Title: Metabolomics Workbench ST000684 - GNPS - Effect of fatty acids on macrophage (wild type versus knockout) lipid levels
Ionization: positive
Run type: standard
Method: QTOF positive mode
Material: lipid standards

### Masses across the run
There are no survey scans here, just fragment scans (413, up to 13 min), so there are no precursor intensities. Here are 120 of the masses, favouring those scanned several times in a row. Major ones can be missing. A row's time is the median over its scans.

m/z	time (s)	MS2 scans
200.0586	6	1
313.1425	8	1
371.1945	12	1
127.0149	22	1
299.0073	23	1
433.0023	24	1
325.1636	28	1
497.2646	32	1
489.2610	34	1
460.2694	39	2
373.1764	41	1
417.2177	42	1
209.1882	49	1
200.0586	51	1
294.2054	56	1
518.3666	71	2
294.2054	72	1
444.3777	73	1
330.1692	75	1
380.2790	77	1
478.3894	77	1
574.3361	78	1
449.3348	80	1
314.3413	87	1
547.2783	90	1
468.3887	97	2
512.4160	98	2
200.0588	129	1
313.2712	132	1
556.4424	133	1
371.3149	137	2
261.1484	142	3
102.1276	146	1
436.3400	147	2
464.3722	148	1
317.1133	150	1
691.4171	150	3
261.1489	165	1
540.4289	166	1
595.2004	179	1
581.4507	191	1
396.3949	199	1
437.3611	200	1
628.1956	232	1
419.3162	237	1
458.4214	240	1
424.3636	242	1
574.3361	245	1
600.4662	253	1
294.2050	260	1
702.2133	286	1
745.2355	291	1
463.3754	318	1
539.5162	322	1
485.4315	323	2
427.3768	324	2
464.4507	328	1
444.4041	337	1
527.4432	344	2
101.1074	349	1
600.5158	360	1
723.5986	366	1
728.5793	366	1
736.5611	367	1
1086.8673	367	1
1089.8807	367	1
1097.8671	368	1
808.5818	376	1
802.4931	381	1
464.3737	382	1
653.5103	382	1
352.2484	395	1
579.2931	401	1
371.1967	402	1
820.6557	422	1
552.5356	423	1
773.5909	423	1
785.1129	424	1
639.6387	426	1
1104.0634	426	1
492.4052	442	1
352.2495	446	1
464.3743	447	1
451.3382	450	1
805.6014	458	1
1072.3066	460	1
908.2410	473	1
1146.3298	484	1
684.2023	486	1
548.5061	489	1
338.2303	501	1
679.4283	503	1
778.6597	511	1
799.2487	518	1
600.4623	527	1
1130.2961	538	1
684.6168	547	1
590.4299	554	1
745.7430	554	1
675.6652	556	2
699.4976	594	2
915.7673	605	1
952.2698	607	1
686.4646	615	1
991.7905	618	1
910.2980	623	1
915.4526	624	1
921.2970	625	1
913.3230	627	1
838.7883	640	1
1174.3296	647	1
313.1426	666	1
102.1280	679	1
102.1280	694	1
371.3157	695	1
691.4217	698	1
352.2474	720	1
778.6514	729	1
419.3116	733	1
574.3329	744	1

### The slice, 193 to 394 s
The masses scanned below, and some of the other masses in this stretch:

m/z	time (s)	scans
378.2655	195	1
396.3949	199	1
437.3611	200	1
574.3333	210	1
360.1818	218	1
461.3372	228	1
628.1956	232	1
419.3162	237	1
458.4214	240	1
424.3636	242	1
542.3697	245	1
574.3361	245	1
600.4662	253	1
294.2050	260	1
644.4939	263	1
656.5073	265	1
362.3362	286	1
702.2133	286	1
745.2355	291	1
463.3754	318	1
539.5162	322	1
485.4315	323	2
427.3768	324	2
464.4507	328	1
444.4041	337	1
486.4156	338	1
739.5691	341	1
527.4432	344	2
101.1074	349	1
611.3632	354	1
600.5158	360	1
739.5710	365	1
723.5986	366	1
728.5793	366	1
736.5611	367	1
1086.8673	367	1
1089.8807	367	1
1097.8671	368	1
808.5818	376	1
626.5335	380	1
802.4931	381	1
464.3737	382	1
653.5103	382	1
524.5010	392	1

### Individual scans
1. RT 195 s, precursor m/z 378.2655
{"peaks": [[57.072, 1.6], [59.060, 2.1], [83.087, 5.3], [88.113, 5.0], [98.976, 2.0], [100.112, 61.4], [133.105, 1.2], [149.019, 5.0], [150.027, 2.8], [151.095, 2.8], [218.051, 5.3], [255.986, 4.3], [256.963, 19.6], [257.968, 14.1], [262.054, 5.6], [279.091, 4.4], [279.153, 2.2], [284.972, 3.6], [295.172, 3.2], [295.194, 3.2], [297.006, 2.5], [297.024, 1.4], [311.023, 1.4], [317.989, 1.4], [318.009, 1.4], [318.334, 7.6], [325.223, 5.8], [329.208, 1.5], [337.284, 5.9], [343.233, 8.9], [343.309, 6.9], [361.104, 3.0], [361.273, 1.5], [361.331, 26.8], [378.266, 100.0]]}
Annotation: Low-mass fragments fit 100.112 C6H14N+, 88.113 C5H14N+, 83.087 C6H11+. Formula: undetermined. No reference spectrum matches.

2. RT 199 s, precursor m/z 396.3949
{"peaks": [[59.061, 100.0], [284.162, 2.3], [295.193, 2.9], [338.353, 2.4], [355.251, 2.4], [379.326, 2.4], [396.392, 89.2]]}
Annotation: Low-mass fragments fit 59.061 C2H7N2+. Tentative formulas, best first: C24H50N3O+, score 0.23. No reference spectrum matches.

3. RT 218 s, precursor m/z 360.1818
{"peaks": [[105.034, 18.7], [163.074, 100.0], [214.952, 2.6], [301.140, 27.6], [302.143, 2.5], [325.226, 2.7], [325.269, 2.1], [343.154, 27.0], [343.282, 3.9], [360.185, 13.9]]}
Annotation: [M+NH4]+ of C20H22O5; a weak lead is Di(propylene glycol) dibenzoate, CC(COCC(C)OC(=O)c1ccccc1)OC(=O)c1ccccc1 or something close to it. (p = 0.57).
Peak formulas, by exact mass: m/z 105.034 C7H5O+; m/z 163.074 C10H11O2+; m/z 343.154 C20H23O5+
Ranked candidates for C20H22O5 [M+NH4]+: Di(propylene glycol) dibenzoate, CC(COCC(C)OC(=O)c1ccccc1)OC(=O)c1ccccc1: 40%; 3-(3-benzoyloxypropoxy)propyl benzoate, O=C(OCCCOCCCOC(=O)c1ccccc1)c1ccccc1: 8%; 2-(2-benzoyloxypropoxy)propyl benzoate, CC(COC(=O)c1ccccc1)OCC(C)OC(=O)c1ccccc1: 4%; 2-(1-benzoyloxypropan-2-yloxy)propyl benzoate, CC(COC(=O)c1ccccc1)OC(C)COC(=O)c1ccccc1: 3%; other: 45%

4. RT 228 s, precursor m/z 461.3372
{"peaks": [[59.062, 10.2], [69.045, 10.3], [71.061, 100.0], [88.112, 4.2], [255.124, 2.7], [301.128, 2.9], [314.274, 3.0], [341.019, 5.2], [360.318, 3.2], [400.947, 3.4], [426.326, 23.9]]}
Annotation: Low-mass fragments fit 71.061 C3H7N2+, 69.045 C3H5N2+. Tentative formulas, best first: C27H45N2O4+, score 0.19. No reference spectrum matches.

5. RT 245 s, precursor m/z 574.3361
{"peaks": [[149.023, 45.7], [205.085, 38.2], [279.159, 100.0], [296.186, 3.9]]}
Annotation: Tentative formulas, best first: C30H49NNaO8+, score 0.28; C32H48NO8+, score 0.17. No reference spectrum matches.

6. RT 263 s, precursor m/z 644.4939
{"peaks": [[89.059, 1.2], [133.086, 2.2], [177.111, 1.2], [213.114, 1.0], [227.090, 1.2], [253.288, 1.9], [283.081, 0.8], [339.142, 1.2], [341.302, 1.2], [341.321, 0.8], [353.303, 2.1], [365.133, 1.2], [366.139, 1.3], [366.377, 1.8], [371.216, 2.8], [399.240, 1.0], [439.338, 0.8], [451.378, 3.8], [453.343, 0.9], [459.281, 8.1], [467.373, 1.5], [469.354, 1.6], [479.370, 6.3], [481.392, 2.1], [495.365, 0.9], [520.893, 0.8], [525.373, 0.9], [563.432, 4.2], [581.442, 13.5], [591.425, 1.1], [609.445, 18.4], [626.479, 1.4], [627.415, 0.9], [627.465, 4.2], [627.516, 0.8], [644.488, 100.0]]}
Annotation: Losses from the precursor: NH3 to 627.465. Low-mass fragments fit 89.059 C4H9O2+. Formula: undetermined. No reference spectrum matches.

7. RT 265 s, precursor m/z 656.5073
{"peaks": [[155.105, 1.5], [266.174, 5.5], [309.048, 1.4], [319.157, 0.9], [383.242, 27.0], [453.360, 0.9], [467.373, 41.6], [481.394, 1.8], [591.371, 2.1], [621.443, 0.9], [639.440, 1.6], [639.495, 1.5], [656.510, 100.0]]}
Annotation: Ion formula probably C37H70NO8+.
Peak formulas, by exact mass: m/z 266.174 C15H24NO3+; m/z 383.242 C21H35O6+; m/z 467.373 C28H51O5+; m/z 656.510 C37H70NO8+ precursor

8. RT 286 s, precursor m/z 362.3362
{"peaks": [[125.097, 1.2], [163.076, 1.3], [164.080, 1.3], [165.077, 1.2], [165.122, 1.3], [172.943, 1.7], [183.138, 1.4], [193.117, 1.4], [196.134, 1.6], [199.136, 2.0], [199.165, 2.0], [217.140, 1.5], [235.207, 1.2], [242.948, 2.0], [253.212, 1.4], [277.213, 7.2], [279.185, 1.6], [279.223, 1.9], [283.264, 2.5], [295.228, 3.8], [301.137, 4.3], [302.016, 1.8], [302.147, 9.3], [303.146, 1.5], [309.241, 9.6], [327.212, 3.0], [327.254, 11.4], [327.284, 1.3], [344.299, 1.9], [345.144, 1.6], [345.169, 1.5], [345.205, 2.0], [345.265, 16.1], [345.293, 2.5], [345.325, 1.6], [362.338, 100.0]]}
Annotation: Low-mass fragments fit 165.122 C6H17N2O3+, 125.097 C8H13O+. Formula: undetermined. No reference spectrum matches.

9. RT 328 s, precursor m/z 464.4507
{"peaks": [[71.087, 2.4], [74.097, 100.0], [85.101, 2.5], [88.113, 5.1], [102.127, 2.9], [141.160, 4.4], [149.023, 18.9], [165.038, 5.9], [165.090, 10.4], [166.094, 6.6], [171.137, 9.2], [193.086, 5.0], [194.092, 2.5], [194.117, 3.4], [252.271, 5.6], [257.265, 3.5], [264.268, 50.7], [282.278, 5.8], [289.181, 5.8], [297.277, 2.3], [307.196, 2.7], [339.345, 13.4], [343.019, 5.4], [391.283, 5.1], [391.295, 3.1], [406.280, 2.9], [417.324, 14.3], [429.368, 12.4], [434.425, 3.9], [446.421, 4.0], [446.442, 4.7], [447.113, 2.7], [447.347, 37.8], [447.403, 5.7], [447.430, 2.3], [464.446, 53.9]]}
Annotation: Low-mass fragments fit 88.113 C5H14N+, 74.097 C4H12N+. Formula: undetermined. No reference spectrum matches.

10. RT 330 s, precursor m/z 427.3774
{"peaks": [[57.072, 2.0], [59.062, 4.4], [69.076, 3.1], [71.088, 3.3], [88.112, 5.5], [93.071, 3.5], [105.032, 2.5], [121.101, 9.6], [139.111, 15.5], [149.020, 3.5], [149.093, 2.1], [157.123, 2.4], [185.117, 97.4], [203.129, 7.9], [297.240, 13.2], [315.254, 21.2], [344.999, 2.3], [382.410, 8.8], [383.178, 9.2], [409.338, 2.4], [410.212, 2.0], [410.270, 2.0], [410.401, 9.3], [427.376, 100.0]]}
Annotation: C26H51O4+; most likely C26H50O4 as [M+H]+. No structure assigned. (p = 0.97).
Peak formulas, by exact mass: m/z 121.101 C9H13+; m/z 139.111 C9H15O+; m/z 185.117 C10H17O3+; m/z 297.240 C18H33O3+; m/z 315.254 C18H35O4+; m/z 427.376 C26H51O4+ precursor

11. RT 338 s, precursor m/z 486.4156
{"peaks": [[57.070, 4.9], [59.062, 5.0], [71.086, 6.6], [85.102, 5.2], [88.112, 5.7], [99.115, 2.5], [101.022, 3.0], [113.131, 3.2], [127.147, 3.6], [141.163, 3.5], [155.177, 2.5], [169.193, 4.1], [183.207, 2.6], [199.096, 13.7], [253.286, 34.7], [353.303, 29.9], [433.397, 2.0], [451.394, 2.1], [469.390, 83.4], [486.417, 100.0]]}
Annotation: C28H56NO5+; most likely C28H52O5 as [M+NH4]+. No structure assigned. (p = 0.97).
Peak formulas, by exact mass: m/z 57.070 C4H9+; m/z 71.086 C5H11+; m/z 85.102 C6H13+; m/z 127.147 C9H19+; m/z 141.163 C10H21+; m/z 199.096 C10H15O4+; m/z 353.303 C22H41O3+; m/z 469.390 C28H53O5+; m/z 486.417 C28H56NO5+ precursor

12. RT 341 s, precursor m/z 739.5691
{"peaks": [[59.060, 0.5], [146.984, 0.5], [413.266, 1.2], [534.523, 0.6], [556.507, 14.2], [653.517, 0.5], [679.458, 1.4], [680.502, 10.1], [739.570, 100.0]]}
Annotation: C40H81N2NaO6P+; most likely C40H81N2O6P as [M+Na]+. No structure assigned. (p = 0.87).
Peak formulas, by exact mass: m/z 680.502 C37H72NNaO6P+; m/z 739.570 C40H81N2NaO6P+ precursor

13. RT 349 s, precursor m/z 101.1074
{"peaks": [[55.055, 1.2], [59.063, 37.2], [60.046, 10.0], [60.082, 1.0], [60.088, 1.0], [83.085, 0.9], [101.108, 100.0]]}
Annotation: C5H13N2+; most likely C5H12N2 as [M+H]+. No structure assigned.

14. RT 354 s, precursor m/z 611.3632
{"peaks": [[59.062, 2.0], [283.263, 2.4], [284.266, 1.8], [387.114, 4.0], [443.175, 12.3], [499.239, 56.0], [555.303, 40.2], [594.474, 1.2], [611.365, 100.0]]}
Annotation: Ion formula probably C40H52O3P+. (p = 0.66).
Peak formulas, by exact mass: m/z 387.114 C24H20O3P+; m/z 443.175 C28H28O3P+; m/z 499.239 C32H36O3P+; m/z 555.303 C36H44O3P+; m/z 611.365 C40H52O3P+ precursor
Ranked candidates for C40H51O3P [M+H]+: CC(C)(C)c1ccc(OP(Oc2ccc(-c3ccccc3)cc2)Oc2ccc(C(C)(C)C)cc2C(C)(C)C)c(C(C)(C)C)c1 (in silico): 10%; other: 90%

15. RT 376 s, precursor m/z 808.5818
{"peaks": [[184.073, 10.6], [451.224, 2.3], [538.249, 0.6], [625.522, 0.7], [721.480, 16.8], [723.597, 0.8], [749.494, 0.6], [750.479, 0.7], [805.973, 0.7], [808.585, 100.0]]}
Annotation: Ion formula probably C44H84NNaO8P+.
Peak formulas, by exact mass: m/z 451.224 C22H37NaO6P+; m/z 625.522 C41H69O4+; m/z 721.480 C39H71NaO8P+; m/z 808.585 C44H84NNaO8P+ precursor

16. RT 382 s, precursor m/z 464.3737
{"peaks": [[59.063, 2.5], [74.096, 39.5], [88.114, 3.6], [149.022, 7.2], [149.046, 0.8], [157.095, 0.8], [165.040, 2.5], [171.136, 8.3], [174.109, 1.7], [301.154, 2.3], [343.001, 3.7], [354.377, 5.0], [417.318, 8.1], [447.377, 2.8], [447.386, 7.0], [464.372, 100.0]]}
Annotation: Low-mass fragments fit 74.096 C4H12N+. Tentative formulas, best first: C28H50NO4+, score 0.31. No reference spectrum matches.

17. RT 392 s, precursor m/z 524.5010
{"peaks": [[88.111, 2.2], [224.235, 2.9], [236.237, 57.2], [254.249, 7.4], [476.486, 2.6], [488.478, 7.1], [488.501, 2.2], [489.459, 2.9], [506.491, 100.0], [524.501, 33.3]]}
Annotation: Ion formula probably C33H66NO3+. This ion alone may not settle the call. (p = 0.81).
Peak formulas, by exact mass: m/z 236.237 C16H30N+; m/z 254.249 C16H32NO+; m/z 506.491 C33H64NO2+; m/z 524.501 C33H66NO3+ precursor

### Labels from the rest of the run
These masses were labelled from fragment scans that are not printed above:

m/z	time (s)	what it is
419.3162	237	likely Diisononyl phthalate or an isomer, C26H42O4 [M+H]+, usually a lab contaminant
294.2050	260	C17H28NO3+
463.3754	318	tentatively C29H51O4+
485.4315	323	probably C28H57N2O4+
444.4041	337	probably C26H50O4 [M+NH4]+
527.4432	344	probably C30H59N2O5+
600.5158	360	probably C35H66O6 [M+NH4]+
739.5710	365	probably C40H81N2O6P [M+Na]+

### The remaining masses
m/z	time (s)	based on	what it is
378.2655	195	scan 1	unassigned
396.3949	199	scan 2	unassigned
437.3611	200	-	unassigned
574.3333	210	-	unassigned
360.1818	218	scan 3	tentatively Di(propylene glycol) dibenzoate or an isomer, C20H22O5 [M+NH4]+, usually a lab contaminant
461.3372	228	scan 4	unassigned
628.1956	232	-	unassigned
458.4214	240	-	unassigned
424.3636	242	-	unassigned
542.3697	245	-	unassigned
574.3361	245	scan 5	unassigned
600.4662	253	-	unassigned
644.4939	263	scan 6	unassigned
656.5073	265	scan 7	tentatively C37H70NO8+
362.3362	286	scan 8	unassigned
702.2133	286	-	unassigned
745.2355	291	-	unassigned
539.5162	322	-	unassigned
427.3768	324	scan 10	probably C26H50O4 [M+H]+
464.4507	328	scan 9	unassigned
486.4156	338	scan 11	probably C28H52O5 [M+NH4]+
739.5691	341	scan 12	probably C40H81N2O6P [M+Na]+
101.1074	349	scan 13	probably C5H12N2 [M+H]+
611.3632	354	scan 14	tentatively C40H52O3P+
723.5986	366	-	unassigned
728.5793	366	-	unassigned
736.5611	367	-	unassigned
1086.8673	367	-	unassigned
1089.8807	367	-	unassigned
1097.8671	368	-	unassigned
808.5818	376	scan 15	tentatively C44H84NNaO8P+
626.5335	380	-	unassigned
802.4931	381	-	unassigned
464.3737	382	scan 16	unassigned
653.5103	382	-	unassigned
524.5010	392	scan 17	tentatively C33H66NO3+